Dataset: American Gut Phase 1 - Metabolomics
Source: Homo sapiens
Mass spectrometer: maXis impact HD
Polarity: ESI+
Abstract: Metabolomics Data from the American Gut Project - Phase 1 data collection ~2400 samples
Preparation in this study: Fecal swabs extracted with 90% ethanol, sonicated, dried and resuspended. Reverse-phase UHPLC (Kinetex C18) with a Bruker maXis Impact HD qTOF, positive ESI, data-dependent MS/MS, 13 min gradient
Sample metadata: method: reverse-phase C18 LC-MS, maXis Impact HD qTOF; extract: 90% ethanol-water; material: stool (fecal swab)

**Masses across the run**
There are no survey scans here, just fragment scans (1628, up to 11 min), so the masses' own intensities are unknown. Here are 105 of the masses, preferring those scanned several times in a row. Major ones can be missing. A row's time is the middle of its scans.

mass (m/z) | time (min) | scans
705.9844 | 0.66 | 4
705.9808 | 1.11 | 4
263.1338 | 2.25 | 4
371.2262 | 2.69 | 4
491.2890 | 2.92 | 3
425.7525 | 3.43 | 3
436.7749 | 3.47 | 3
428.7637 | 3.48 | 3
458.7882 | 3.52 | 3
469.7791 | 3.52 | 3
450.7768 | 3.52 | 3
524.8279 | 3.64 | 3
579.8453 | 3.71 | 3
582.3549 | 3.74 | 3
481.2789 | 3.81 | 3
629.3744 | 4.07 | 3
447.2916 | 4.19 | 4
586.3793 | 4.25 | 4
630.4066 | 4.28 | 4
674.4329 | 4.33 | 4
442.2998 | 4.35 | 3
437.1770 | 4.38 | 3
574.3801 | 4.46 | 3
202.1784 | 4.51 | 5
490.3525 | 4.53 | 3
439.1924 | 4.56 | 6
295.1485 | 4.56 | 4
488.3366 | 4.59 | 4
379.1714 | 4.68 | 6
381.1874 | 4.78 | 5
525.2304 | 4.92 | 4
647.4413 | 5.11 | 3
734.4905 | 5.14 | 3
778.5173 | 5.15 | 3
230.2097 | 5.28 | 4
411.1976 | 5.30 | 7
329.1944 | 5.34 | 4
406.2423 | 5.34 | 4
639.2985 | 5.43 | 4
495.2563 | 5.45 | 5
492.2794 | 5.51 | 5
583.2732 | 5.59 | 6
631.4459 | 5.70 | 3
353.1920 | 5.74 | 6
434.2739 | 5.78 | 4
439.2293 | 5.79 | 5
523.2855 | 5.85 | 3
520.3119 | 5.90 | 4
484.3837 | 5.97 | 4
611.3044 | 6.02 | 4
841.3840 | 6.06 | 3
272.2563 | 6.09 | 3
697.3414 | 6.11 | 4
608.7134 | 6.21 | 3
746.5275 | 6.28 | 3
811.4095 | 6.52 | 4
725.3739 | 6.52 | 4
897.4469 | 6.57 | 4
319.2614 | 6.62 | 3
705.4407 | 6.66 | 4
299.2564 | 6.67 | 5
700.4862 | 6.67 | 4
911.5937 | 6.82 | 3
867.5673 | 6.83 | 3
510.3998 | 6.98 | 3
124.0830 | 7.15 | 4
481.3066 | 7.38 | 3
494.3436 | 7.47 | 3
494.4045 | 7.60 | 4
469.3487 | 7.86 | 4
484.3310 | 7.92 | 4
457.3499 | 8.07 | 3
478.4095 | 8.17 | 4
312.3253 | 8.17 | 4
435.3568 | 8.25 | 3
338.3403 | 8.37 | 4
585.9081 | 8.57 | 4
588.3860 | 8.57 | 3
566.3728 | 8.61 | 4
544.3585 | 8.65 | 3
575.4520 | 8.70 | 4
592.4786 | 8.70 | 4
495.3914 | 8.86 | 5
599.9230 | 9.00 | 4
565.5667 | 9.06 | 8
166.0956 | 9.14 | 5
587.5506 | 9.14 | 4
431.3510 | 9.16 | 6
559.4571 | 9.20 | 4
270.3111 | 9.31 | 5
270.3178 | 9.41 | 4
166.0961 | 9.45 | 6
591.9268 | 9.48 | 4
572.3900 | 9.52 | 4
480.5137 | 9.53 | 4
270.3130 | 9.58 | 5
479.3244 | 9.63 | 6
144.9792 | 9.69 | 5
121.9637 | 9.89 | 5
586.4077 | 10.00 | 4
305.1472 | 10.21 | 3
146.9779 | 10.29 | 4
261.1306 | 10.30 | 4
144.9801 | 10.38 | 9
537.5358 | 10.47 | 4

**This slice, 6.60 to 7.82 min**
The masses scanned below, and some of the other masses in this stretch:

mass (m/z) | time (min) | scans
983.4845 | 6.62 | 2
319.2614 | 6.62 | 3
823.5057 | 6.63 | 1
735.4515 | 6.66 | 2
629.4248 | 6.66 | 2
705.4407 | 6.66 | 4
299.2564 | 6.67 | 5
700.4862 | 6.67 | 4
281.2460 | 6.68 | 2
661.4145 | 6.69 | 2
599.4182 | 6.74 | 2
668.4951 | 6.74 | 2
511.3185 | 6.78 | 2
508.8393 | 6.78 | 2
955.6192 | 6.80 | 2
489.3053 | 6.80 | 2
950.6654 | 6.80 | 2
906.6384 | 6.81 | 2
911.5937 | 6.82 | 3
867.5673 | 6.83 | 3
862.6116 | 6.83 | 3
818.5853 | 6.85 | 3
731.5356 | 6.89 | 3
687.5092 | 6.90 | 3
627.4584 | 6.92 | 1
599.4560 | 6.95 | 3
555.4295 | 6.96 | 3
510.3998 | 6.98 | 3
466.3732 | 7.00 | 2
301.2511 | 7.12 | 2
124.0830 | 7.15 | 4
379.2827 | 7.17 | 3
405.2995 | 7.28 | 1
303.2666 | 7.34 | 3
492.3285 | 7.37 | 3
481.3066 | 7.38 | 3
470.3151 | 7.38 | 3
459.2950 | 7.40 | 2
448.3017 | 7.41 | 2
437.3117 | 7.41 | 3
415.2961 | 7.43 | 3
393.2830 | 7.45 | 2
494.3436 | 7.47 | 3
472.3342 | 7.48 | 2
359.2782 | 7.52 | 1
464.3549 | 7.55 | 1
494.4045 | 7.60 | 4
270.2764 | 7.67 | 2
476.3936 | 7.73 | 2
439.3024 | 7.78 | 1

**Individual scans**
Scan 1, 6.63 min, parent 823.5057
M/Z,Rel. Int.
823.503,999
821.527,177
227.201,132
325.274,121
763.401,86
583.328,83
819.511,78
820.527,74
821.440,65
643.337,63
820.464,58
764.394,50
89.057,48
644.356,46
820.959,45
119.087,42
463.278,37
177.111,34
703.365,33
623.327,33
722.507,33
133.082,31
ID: Best ion formula, uncertain: C39H76NaO16+. Another ion of the same compound would help confirm this.

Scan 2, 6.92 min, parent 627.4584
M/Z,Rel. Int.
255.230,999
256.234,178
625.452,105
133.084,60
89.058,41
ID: Likely formula C34H68O7 ([M+K]+, ion C34H68KO7+). Confidence 0.79.
Peak formulas, by exact mass:
255.230 C16H31O2+
Candidates for C34H68O7 [M+K]+, with the chance of each:
CCCCCCCCCCCCCC(=O)OCCOCCOCCOCCOCCOCCCCCCCCCC (in silico) (21%)
not listed (79%)

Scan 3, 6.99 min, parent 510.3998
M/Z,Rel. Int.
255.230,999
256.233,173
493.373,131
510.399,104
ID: Tentatively CCCCCCCCCCCCCC(=O)OCCOCCOCCOCCOCCOCCO or a related isomer (C26H52O8, [M+NH4]+). Confidence 0.60. Likely class: Fatty Acyls.
Peak formulas, by exact mass:
510.399 C26H56NO8+ precursor
493.373 C26H53O8+
255.230 C16H31O2+

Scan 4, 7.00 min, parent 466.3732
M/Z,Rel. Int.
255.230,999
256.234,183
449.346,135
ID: Tentatively CCCCCCCCCCCCCC(=O)OCCOCCOCCOCCOCCO or a related isomer (C24H48O7, [M+NH4]+). Confidence 0.67. Likely class: Fatty Acyls.
Peak formulas, by exact mass:
449.346 C24H49O7+
255.230 C16H31O2+

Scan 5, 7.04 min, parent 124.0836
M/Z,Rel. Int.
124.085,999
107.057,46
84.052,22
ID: Best ion formula, uncertain: C4H11N3Na+. This scan alone may not settle the call.

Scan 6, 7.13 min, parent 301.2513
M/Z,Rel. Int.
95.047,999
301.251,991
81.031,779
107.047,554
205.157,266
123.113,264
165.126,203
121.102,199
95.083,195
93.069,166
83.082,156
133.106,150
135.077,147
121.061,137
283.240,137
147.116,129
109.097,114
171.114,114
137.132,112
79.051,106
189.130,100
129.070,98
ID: Ion formula C21H33O+; adduct and structure open. This scan alone may not settle the call. Much of the strong signal is not assigned to this ion.

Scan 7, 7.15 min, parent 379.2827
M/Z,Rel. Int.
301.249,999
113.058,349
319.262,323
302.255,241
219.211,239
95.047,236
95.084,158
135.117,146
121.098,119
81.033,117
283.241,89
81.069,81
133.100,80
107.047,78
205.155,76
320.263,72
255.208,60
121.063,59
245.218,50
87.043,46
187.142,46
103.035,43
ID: Ion formula C23H39O4+; adduct and structure open. This scan alone may not settle the call. Much of the strong signal is not assigned to this ion.

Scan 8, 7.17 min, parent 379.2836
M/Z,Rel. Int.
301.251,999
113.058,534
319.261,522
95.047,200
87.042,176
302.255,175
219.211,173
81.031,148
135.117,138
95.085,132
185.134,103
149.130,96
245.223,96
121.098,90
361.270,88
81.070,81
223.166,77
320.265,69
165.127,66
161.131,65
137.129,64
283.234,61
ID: Ion formula C23H39O4+; adduct and structure open. This scan alone may not settle the call. Confidence 0.95.
Peak formulas, by exact mass:
319.261 C21H35O2+
301.251 C21H33O+
219.211 C16H27+
165.127 C11H17O+
135.117 C10H15+
95.085 C7H11+
81.070 C6H9+

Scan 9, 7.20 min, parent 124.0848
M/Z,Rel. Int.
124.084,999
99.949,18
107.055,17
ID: Best ion formula, uncertain: C4H11N3Na+. This scan alone may not settle the call.

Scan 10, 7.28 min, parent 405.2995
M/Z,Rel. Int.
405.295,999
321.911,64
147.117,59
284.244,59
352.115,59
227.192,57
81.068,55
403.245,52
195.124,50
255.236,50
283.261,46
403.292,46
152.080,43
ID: Best ion formula, uncertain: C23H42NaO4+. Another ion of the same compound would help confirm this.

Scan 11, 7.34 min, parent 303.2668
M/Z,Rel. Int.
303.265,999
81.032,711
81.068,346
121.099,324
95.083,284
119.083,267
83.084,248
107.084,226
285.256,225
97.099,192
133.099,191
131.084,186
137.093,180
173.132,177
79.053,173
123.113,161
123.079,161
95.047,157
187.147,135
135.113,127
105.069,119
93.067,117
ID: Ion formula C21H35O+; adduct and structure open. This scan alone may not settle the call.

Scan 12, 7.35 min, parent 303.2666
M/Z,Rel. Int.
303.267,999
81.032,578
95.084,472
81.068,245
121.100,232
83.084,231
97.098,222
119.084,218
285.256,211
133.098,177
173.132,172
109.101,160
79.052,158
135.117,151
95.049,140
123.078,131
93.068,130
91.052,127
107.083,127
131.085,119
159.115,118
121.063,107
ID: Ion formula C21H35O+; adduct and structure open. This scan alone may not settle the call.

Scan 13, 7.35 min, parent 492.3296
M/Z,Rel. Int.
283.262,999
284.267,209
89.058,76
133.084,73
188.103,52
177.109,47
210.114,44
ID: Best ion formula, uncertain: C28H46NO6+. This scan alone may not settle the call. Confidence 0.82.
Peak formulas, by exact mass:
283.262 C18H35O2+

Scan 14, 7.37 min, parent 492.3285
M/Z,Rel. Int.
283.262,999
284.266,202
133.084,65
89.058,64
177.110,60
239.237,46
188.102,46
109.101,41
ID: Best ion formula, uncertain: C28H46NO6+. This scan alone may not settle the call. Confidence 0.80.
Peak formulas, by exact mass:
283.262 C18H35O2+
239.237 C16H31O+
109.101 C8H13+

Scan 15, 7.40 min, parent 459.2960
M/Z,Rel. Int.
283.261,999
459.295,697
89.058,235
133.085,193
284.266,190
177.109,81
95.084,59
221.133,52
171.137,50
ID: Best ion formula, uncertain: C28H40N2NaO2+. Another ion of the same compound would help confirm this. Confidence 0.74.
Peak formulas, by exact mass:
459.295 C28H40N2NaO2+ precursor
283.261 C18H35O2+
221.133 C17H17+
171.137 C10H19O2+

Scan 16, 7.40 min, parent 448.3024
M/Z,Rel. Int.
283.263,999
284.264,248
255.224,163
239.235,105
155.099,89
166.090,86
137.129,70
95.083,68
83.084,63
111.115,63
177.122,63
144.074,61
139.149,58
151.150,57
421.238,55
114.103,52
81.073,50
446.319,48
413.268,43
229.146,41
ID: Best ion formula, uncertain: C26H42NO5+. This scan alone may not settle the call. Confidence 0.89.
Peak formulas, by exact mass:
413.268 C26H37O4+
283.263 C18H35O2+
239.235 C16H31O+

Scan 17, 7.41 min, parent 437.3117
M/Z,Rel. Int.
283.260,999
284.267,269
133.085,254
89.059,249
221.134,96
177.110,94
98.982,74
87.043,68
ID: Best ion formula, uncertain: C22H45O8+. This scan alone may not settle the call. Much of the strong signal is not assigned to this ion.

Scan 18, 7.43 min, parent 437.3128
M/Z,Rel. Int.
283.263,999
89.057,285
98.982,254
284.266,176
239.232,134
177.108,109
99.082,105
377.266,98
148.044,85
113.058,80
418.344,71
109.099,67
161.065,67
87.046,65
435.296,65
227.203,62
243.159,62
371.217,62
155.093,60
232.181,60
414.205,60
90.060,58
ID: Best ion formula, uncertain: C22H45O8+. This scan alone may not settle the call.

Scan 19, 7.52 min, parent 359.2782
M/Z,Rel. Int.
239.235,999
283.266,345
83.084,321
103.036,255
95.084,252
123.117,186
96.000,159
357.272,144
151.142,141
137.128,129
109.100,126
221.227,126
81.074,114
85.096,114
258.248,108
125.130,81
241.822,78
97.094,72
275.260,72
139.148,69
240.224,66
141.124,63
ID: Best ion formula, uncertain: C20H39O5+. This scan alone may not settle the call. Much of the strong signal is not assigned to this ion.

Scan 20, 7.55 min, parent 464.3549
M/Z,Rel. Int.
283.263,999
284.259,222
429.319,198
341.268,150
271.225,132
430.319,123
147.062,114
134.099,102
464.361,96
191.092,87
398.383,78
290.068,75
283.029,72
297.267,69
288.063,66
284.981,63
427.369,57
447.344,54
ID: Best ion formula, uncertain: C24H50NO7+. This scan alone may not settle the call. Confidence 0.74.
Peak formulas, by exact mass:
464.361 C24H50NO7+ precursor
429.319 C24H45O6+
284.259 C17H34NO2+
283.263 C18H35O2+
271.225 C16H31O3+
191.092 C8H15O5+

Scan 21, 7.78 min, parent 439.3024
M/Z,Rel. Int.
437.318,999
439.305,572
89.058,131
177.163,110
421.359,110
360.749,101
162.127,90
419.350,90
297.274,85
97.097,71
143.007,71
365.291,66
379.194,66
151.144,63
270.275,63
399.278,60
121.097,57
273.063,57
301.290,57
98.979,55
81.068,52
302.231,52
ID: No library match. Formula: undetermined. By mass alone: 162.127 C11H16N+, 121.097 C4H13N2O2+.

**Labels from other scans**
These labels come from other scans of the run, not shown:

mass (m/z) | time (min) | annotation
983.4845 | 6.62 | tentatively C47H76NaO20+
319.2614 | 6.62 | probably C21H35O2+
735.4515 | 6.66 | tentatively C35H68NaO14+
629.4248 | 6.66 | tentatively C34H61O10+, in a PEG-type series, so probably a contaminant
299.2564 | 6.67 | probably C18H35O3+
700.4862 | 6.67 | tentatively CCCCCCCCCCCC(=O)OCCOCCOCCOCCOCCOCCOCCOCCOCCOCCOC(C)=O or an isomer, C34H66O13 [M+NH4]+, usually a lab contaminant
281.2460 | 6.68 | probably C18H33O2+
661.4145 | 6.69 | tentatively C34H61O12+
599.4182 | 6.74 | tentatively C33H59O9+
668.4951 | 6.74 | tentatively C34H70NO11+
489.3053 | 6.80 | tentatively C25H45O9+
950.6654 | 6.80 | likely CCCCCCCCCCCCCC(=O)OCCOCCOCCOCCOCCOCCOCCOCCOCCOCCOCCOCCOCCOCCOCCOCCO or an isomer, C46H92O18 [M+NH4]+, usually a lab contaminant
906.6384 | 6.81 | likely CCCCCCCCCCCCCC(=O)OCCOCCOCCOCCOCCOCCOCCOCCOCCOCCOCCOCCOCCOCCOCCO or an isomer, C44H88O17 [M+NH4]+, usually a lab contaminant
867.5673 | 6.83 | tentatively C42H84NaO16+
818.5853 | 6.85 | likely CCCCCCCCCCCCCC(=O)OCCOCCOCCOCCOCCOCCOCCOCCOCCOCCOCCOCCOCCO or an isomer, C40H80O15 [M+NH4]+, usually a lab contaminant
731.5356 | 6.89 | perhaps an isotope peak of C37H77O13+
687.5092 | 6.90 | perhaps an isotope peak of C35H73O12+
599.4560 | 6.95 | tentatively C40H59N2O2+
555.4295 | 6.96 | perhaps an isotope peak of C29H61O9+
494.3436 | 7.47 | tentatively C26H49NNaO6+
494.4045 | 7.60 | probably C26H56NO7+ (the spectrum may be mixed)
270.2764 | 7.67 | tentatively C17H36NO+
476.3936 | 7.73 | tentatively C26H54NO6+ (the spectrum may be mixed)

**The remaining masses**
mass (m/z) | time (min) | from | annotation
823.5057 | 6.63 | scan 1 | tentatively C39H76NaO16+
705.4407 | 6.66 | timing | probably [M+Na]+ of the molecule that gives 700.4862 (C34H66O13), usually a lab contaminant
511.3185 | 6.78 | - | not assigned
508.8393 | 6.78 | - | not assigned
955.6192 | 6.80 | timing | probably [M+Na]+ of the molecule that gives 950.6654 (C46H92O18), usually a lab contaminant
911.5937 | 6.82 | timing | probably [M+Na]+ of the molecule that gives 906.6384 (C44H88O17), usually a lab contaminant
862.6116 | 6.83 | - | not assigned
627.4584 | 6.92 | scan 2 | probably C34H68O7 [M+K]+
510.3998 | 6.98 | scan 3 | tentatively CCCCCCCCCCCCCC(=O)OCCOCCOCCOCCOCCOCCO or an isomer, C26H52O8 [M+NH4]+, usually a lab contaminant
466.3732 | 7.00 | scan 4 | tentatively CCCCCCCCCCCCCC(=O)OCCOCCOCCOCCOCCO or an isomer, C24H48O7 [M+NH4]+, usually a lab contaminant
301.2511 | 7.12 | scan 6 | probably C21H33O+ (the spectrum may be mixed)
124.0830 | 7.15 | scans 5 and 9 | tentatively C4H11N3Na+
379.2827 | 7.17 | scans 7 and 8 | probably C23H39O4+ (the spectrum may be mixed)
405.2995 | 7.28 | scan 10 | tentatively C23H42NaO4+
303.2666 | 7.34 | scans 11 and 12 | probably C21H35O+
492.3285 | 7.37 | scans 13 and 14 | tentatively C28H46NO6+
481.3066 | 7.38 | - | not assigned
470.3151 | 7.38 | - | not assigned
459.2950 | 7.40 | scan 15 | tentatively C28H40N2NaO2+
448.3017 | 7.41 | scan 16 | tentatively C26H42NO5+
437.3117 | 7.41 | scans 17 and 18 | tentatively C22H45O8+ (the spectrum may be mixed), in a PEG-type series, so probably a contaminant
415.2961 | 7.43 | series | likely a PEG-type polymer or detergent, in a series with steps of C2H4O
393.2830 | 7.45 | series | likely a PEG-type polymer or detergent, in a series with steps of C2H4O
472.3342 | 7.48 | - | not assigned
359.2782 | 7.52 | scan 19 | tentatively C20H39O5+ (the spectrum may be mixed)
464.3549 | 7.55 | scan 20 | tentatively C24H50NO7+
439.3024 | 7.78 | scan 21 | not assigned

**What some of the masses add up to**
- At 6.67 min, 2 masses probably come from one molecule, tentatively CCCCCCCCCCCC(=O)OCCOCCOCCOCCOCCOCCOCCOCCOCCOCCOC(C)=O or an isomer (C34H66O13), usually a lab contaminant: 700.4862 [M+NH4]+ and 705.4407 [M+Na]+.
- At 6.80 min, 2 masses probably come from one molecule, likely CCCCCCCCCCCCCC(=O)OCCOCCOCCOCCOCCOCCOCCOCCOCCOCCOCCOCCOCCOCCOCCOCCO or an isomer (C46H92O18), usually a lab contaminant: 950.6654 [M+NH4]+ and 955.6192 [M+Na]+.
- At 6.81 min, 2 masses probably come from one molecule, likely CCCCCCCCCCCCCC(=O)OCCOCCOCCOCCOCCOCCOCCOCCOCCOCCOCCOCCOCCOCCOCCO or an isomer (C44H88O17), usually a lab contaminant: 906.6384 [M+NH4]+ and 911.5937 [M+Na]+.